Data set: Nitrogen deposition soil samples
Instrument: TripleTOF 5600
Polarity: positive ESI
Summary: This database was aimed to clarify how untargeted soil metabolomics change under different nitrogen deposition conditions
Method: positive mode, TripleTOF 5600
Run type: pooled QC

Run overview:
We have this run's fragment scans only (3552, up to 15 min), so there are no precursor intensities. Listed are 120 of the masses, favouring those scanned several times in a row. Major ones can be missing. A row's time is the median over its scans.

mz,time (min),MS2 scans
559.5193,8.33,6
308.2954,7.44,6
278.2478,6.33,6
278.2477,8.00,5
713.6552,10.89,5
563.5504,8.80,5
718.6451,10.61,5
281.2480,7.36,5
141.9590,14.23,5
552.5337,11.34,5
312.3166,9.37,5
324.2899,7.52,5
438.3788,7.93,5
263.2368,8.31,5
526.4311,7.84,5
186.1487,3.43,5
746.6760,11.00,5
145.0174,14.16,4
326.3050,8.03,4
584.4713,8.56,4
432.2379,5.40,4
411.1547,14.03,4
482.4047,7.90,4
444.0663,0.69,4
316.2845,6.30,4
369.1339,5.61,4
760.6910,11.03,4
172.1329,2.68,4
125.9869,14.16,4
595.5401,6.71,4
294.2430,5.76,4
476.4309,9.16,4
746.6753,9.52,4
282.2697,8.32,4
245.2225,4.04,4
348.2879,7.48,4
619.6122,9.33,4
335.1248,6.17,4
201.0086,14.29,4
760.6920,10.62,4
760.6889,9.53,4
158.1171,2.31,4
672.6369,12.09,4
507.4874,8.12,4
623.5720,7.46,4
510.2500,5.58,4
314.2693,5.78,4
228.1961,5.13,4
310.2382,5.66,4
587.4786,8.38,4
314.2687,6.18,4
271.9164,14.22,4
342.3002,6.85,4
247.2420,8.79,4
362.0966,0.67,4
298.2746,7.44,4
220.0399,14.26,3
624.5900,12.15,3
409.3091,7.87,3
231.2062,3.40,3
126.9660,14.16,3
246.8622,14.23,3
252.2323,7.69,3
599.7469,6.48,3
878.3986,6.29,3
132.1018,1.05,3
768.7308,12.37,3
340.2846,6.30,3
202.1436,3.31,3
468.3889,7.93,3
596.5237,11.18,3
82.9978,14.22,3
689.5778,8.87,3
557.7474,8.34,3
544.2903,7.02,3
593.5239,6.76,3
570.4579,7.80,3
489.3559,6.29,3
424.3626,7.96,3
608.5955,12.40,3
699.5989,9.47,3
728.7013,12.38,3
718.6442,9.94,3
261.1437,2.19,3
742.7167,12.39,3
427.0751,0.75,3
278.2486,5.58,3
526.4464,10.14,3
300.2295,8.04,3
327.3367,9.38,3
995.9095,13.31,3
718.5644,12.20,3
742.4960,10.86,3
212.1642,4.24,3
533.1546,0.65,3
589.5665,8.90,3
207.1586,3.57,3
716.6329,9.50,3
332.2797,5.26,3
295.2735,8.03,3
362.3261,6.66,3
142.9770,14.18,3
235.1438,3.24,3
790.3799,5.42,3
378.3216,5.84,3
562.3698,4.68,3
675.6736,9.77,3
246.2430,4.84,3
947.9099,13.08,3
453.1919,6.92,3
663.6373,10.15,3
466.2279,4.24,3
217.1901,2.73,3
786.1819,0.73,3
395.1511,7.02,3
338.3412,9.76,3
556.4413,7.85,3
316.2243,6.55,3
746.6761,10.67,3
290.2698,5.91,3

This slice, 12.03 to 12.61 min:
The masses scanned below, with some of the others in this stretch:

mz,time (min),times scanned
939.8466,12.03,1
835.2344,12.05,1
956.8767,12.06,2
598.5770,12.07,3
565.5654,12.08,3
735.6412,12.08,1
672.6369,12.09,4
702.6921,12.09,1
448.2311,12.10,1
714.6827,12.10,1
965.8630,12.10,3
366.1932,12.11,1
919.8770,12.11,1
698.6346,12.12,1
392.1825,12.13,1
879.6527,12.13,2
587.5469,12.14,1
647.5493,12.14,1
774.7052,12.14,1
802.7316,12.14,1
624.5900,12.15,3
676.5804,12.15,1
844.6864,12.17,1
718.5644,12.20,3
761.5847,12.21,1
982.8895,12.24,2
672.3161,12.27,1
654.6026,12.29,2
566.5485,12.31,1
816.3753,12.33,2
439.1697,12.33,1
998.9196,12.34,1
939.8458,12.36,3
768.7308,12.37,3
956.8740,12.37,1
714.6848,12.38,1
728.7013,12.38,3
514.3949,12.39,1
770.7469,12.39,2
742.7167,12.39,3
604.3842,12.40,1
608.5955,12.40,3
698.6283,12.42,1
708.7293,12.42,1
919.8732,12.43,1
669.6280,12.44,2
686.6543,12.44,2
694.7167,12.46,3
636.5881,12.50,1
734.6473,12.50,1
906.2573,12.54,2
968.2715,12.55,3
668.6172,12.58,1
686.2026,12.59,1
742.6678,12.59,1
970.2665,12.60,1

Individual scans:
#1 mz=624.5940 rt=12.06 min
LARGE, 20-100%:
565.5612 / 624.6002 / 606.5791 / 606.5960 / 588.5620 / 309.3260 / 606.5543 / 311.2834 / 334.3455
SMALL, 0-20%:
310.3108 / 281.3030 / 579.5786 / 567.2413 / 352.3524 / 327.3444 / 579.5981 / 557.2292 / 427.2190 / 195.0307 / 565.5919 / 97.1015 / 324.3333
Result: Fragments with one fitting formula: 97.1015 C7H13+. No confident formula. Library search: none.

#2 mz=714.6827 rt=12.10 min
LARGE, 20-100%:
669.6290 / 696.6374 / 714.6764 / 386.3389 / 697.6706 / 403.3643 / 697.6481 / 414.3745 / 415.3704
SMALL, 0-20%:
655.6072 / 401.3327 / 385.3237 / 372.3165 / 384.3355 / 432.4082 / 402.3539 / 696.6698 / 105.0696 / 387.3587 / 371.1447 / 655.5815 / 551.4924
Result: Precursor loses C2H7N to 669.6290, C3H9N to 655.6072. No confident formula. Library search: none.

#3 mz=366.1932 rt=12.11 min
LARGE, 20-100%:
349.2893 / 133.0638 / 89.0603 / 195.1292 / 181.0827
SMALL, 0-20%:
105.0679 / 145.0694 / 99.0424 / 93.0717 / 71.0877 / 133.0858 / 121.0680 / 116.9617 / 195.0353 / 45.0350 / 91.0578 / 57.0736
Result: Best ion formula, uncertain: C19H28NO6+. Another ion of the same compound would help confirm this. Much of the strong signal is not assigned to this ion.

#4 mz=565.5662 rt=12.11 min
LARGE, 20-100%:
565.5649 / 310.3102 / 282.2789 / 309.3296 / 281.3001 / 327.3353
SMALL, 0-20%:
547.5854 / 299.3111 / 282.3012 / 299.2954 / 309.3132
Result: [M+H]+ of C36H72N2O2; probably N-[2-(hexadecanoylamino)ethyl]octadecanamide, CCCCCCCCCCCCCCCCCC(=O)NCCNC(=O)CCCCCCCCCCCCCCC or a near isomer. Class: Fatty Acyls.
Peaks:
282.2789 C18H36NO+
299.2954 C19H39O2+
309.3132 C21H41O+
309.3296 C20H41N2+
310.3102 C20H40NO+
327.3353 C20H43N2O+
565.5649 C36H73N2O2+ (precursor)

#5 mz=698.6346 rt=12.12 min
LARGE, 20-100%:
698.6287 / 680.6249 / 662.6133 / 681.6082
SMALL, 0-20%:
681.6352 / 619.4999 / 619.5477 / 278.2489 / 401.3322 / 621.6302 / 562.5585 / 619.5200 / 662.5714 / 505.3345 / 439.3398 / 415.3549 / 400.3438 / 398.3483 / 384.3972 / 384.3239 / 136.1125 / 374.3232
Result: Best ion formula, uncertain: C42H84NO6+. This scan alone may not settle the call.
Peaks:
136.1125 C9H14N+
278.2489 C18H32NO+
374.3232 C21H44NO4+
400.3438 C23H46NO4+
562.5585 C37H72NO2+
662.6133 C42H80NO4+ (loss of 2 H2O)
680.6249 C42H82NO5+ (loss of H2O)
681.6082 C42H81O6+ (loss of NH3)
698.6287 C42H84NO6+ (precursor)

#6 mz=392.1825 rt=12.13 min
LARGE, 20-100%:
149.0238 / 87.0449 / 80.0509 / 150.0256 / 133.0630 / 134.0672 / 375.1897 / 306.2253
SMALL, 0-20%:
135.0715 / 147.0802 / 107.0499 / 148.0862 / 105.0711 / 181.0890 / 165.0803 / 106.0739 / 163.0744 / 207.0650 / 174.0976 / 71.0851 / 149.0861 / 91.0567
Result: Fragments with one fitting formula: 87.0449 C4H7O2+, 80.0509 C5H6N+, 71.0851 C5H11+. No confident formula. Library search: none.

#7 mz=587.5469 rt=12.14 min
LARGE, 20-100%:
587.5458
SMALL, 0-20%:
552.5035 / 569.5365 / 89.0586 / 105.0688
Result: Elutes with scan 4, and together they fit one molecule, C36H72N2O2, as [M+H]+ there and [M+Na]+ here. The ion is then C36H72N2NaO2+.
Peaks:
569.5365 C36H70N2NaO+ (loss of H2O)
587.5458 C36H72N2NaO2+ (precursor)

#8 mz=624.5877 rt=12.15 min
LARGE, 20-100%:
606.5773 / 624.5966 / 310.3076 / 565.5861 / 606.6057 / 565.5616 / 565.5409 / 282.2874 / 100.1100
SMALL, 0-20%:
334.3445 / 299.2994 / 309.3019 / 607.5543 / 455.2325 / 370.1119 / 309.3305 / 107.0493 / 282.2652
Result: Best ion formula, uncertain: C39H78NO4+. This scan alone may not settle the call.

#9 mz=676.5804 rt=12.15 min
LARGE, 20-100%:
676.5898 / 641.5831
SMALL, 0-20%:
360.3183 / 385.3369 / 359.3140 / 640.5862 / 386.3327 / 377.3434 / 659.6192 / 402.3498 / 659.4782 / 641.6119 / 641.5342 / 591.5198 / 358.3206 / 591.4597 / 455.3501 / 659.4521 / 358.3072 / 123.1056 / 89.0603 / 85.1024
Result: Best ion formula, uncertain: C40H79NNaO5+. Another ion of the same compound would help confirm this.

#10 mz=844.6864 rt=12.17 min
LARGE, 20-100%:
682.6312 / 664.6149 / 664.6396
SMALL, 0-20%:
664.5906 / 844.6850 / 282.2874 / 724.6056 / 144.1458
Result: Probably HexCer 42:1;O4, C48H93NO10, as [M+H]+.
Peaks:
664.5906 C41H78NO5+
664.6396 C46H82NO+
682.6312 C42H84NO5+
724.6056 C43H82NO7+
844.6850 C48H94NO10+ (precursor)

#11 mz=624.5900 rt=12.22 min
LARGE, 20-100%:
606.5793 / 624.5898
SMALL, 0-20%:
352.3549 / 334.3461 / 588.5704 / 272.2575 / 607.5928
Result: A weak lead: Cer 39:1;O3, C39H77NO4, [M+H]+.
Peaks:
272.2575 C16H34NO2+
334.3461 C23H44N+
352.3549 C23H46NO+
588.5704 C39H74NO2+ (loss of 2 H2O)
606.5793 C39H76NO3+ (loss of H2O)
624.5898 C39H78NO4+ (precursor)

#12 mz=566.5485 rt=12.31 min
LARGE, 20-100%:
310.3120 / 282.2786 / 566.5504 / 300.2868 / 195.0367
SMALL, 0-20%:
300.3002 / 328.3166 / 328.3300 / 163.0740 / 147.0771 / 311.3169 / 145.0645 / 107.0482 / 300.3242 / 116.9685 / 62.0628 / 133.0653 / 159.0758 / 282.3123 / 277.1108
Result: Ion C36H72NO3+, likely [M+H]+ of C36H71NO3; structure open. Class: Fatty Acyls.
Structure candidates for C36H71NO3 [M+H]+, most likely first:
N-hexadecanoyl-N-(2-hydroxyethyl)octadecanamide, CCCCCCCCCCCCCCCCCC(=O)N(CCO)C(=O)CCCCCCCCCCCCCCC 0.06
CCCCCCCCCCCCCCCCCC(=O)NCCOC(=O)CCCCCCCCCCCCCCC (in silico) 0.03
CCCCCCCCCCCCCCCCCC(=O)OCCNC(=O)CCCCCCCCCCCCCCC (in silico) 0.03
other 0.88
Peaks:
107.0482 C7H7O+
282.2786 C18H36NO+
310.3120 C20H40NO+
566.5504 C36H72NO3+ (precursor)

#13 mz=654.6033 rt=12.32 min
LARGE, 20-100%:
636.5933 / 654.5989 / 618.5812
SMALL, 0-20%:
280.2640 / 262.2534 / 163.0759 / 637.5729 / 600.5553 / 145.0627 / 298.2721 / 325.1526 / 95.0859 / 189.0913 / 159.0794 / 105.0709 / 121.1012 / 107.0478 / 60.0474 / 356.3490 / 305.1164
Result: Probably Cer 40:1;O4, C40H79NO5, as [M+H]+. This scan alone may not settle the call.
Peaks:
95.0859 C7H11+
163.0759 C10H11O2+
262.2534 C18H32N+
280.2640 C18H34NO+
298.2721 C18H36NO2+
600.5553 C36H74NO5+ (loss of C4H6)
618.5812 C40H76NO3+ (loss of 2 H2O)
636.5933 C40H78NO4+ (loss of H2O)
637.5729 C40H77O5+ (loss of NH3)
654.5989 C40H80NO5+ (precursor)

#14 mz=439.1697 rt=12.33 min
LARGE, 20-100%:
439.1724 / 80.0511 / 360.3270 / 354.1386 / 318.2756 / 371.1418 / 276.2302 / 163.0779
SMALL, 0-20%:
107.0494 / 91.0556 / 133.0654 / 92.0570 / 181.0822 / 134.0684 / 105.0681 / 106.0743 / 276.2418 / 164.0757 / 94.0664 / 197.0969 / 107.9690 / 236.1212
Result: Fragments with one fitting formula: 94.0664 C6H8N+, 80.0511 C5H6N+. No confident formula. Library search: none.

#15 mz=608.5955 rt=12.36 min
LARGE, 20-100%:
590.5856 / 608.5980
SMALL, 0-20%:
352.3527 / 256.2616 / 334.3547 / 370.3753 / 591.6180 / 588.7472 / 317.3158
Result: A weak lead: Cer 39:1;O2, C39H77NO3, [M+H]+.
Peaks:
256.2616 C16H34NO+
590.5856 C39H76NO2+ (loss of H2O)
608.5980 C39H78NO3+ (precursor)

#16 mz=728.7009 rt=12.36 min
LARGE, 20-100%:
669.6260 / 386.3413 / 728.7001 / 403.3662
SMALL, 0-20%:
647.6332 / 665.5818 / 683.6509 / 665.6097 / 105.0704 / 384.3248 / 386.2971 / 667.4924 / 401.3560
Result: Precursor loses C3H9N to 669.6260. Tentative formulas, best first: C47H90N3O2+, score 0.39. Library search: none.

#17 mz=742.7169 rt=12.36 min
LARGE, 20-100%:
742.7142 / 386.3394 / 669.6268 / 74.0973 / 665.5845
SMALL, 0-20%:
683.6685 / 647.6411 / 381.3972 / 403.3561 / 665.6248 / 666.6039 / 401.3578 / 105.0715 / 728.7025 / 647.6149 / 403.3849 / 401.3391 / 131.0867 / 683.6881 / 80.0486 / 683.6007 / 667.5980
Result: Tentative formulas, best first: C48H92N3O2+, score 0.52. Under C48H92N3O2+: fragment formulas: 728.7025 C47H90N3O2+, 683.6881 C46H87N2O+, 683.6685 C47H87O2+, 669.6268 C44H81N2O2+, 647.6411 C42H83N2O2+, 403.3561 C27H47O2+, 401.3391 C27H45O2+, 386.3394 C26H44NO+, 131.0867 C10H11+, 105.0715 C8H9+, 74.0973 C4H12N+. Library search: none.

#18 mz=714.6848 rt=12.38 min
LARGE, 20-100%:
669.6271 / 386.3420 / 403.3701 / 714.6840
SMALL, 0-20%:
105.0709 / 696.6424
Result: Precursor loses C2H7N to 669.6271. Fragments with one fitting formula: 105.0709 C8H9+. Tentative formulas, best first: C46H88N3O2+, score 0.10. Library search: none.

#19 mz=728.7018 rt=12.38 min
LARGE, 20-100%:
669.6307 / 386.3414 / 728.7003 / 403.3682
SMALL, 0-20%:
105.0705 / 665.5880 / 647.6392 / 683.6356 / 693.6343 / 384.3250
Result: Precursor loses C3H9N to 669.6307. Fragments with one fitting formula: 105.0705 C8H9+. Tentative formulas, best first: C47H90N3O2+, score 0.11. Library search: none.

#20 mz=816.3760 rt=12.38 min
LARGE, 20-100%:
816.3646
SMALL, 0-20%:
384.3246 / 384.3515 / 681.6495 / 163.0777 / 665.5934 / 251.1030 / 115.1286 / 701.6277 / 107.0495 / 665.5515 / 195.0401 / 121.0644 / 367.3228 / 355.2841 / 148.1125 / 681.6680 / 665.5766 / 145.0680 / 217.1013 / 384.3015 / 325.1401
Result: Fragments with one fitting formula: 148.1125 C10H14N+. No confident formula. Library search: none.

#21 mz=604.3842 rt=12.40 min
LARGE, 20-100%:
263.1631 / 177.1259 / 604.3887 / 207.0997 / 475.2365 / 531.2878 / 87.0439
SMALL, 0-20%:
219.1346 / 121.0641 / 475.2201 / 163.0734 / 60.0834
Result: Cc1cc(CCC(=O)OCCOCCOCCOC(=O)CCc2cc(C)c(O)c(C(C)(C)C)c2)cc(C(C)(C)C)c1O or a close isomer (C34H50O8, [M+NH4]+). Class: Benzene and substituted derivatives.
Structure candidates for C34H50O8 [M+NH4]+, most likely first:
Cc1cc(CCC(=O)OCCOCCOCCOC(=O)CCc2cc(C)c(O)c(C(C)(C)C)c2)cc(C(C)(C)C)c1O 0.40
Cc1cc(O)c(C(C)(C)C)cc1CCC(=O)OCCOCCOCCOC(=O)CCc1cc(C(C)(C)C)c(O)cc1C 0.05
other 0.55
Peaks:
87.0439 C4H7O2+
121.0641 C8H9O+
177.1259 C12H17O+
263.1631 C16H23O3+
475.2365 C26H35O8+
604.3887 C34H54NO8+ (precursor)

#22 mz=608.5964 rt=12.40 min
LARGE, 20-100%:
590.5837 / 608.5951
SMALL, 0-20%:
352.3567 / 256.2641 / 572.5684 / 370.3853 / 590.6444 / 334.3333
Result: A weak lead: Cer 39:1;O2, C39H77NO3, [M+H]+.
Peaks:
256.2641 C16H34NO+
352.3567 C23H46NO+
590.5837 C39H76NO2+ (loss of H2O)
608.5951 C39H78NO3+ (precursor)

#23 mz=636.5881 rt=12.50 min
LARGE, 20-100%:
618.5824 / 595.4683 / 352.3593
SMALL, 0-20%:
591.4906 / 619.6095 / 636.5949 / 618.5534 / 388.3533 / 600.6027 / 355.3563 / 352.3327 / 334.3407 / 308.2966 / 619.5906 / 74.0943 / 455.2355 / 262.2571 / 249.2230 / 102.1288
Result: Ion C40H78NO4+, likely [M+H]+ of C40H77NO4; structure open. Class: Sphingolipids.
Peaks:
308.2966 C20H38NO+
352.3593 C23H46NO+
355.3563 C23H47O2+
618.5824 C40H76NO3+ (loss of H2O)
636.5949 C40H78NO4+ (precursor)

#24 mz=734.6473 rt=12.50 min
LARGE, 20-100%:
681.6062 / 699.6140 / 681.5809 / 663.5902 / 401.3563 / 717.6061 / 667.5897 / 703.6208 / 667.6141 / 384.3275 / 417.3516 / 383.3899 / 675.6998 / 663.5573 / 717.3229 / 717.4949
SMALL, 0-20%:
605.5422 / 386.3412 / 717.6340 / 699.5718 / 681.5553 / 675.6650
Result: Precursor loses H2O + NH3 to 699.6140. No confident formula. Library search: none.

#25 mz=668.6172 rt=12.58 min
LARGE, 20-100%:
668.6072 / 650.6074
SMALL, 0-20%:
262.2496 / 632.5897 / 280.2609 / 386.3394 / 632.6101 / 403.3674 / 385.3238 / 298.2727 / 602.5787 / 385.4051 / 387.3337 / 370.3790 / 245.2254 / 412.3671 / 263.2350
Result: Ion C41H82NO5+, likely [M+H]+ of C41H81NO5; structure open. Class: Sphingolipids.
Peaks:
298.2727 C18H36NO2+
650.6074 C41H80NO4+ (loss of H2O)

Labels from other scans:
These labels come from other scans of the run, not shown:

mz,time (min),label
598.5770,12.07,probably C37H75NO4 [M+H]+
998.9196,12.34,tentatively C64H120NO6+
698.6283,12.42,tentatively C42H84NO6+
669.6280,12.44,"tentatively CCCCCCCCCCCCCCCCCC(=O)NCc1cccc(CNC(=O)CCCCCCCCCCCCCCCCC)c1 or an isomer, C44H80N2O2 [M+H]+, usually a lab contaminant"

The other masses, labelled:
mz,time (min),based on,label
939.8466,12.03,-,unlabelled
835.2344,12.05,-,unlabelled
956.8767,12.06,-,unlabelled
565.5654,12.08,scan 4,"likely N-[2-(hexadecanoylamino)ethyl]octadecanamide or an isomer, C36H72N2O2 [M+H]+, usually a lab contaminant"
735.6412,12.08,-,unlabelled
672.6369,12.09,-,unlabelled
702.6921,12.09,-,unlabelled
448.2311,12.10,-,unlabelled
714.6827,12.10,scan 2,unlabelled
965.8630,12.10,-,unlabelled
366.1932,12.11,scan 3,tentatively C19H28NO6+ (the spectrum may be mixed)
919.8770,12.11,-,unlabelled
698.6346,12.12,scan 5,tentatively C42H84NO6+
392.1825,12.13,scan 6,unlabelled
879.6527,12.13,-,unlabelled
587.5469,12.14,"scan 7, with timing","probably [M+Na]+ of the molecule that gives 565.5654 (likely N-[2-(hexadecanoylamino)ethyl]octadecanamide or an isomer), usually a lab contaminant"
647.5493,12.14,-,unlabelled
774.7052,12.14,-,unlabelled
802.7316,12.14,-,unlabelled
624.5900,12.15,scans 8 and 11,"tentatively Cer 39:1;O3, C39H77NO4 [M+H]+"
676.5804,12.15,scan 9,tentatively C40H79NNaO5+
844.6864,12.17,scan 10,"likely HexCer 42:1;O4, C48H93NO10 [M+H]+"
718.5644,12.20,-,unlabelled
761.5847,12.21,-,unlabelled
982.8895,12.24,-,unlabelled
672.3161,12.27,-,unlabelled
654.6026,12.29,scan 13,"likely Cer 40:1;O4, C40H79NO5 [M+H]+"
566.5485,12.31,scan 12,probably C36H71NO3 [M+H]+
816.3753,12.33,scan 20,unlabelled
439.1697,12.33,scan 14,unlabelled
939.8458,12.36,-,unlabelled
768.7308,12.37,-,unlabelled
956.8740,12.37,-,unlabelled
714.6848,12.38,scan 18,unlabelled
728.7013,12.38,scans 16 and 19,unlabelled
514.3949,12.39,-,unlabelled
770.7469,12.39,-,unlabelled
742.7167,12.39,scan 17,unlabelled
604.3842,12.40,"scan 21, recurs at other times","Cc1cc(CCC(=O)OCCOCCOCCOC(=O)CCc2cc(C)c(O)c(C(C)(C)C)c2)cc(C(C)(C)C)c1O or an isomer, C34H50O8 [M+NH4]+, usually a lab contaminant (perhaps background, or a peak's tail)"
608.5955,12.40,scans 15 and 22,"tentatively Cer 39:1;O2, C39H77NO3 [M+H]+"
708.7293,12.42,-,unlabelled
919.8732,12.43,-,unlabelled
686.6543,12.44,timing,"probably [M+NH4]+ of the molecule that gives 669.6280 (C44H80N2O2), usually a lab contaminant"
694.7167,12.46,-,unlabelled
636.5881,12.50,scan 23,probably C40H77NO4 [M+H]+
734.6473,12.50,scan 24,unlabelled
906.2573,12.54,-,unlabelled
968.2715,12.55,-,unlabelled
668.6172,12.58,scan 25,probably C41H81NO5 [M+H]+
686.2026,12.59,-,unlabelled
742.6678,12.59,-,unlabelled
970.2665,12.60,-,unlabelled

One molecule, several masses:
- At 12.08 min, 2 masses probably come from one molecule, likely N-[2-(hexadecanoylamino)ethyl]octadecanamide or an isomer (C36H72N2O2), usually a lab contaminant: 565.5654 [M+H]+ and 587.5469 [M+Na]+.
- At 12.44 min, 2 masses probably come from one molecule, tentatively CCCCCCCCCCCCCCCCCC(=O)NCc1cccc(CNC(=O)CCCCCCCCCCCCCCCCC)c1 or an isomer (C44H80N2O2), usually a lab contaminant: 669.6280 [M+H]+ and 686.6543 [M+NH4]+.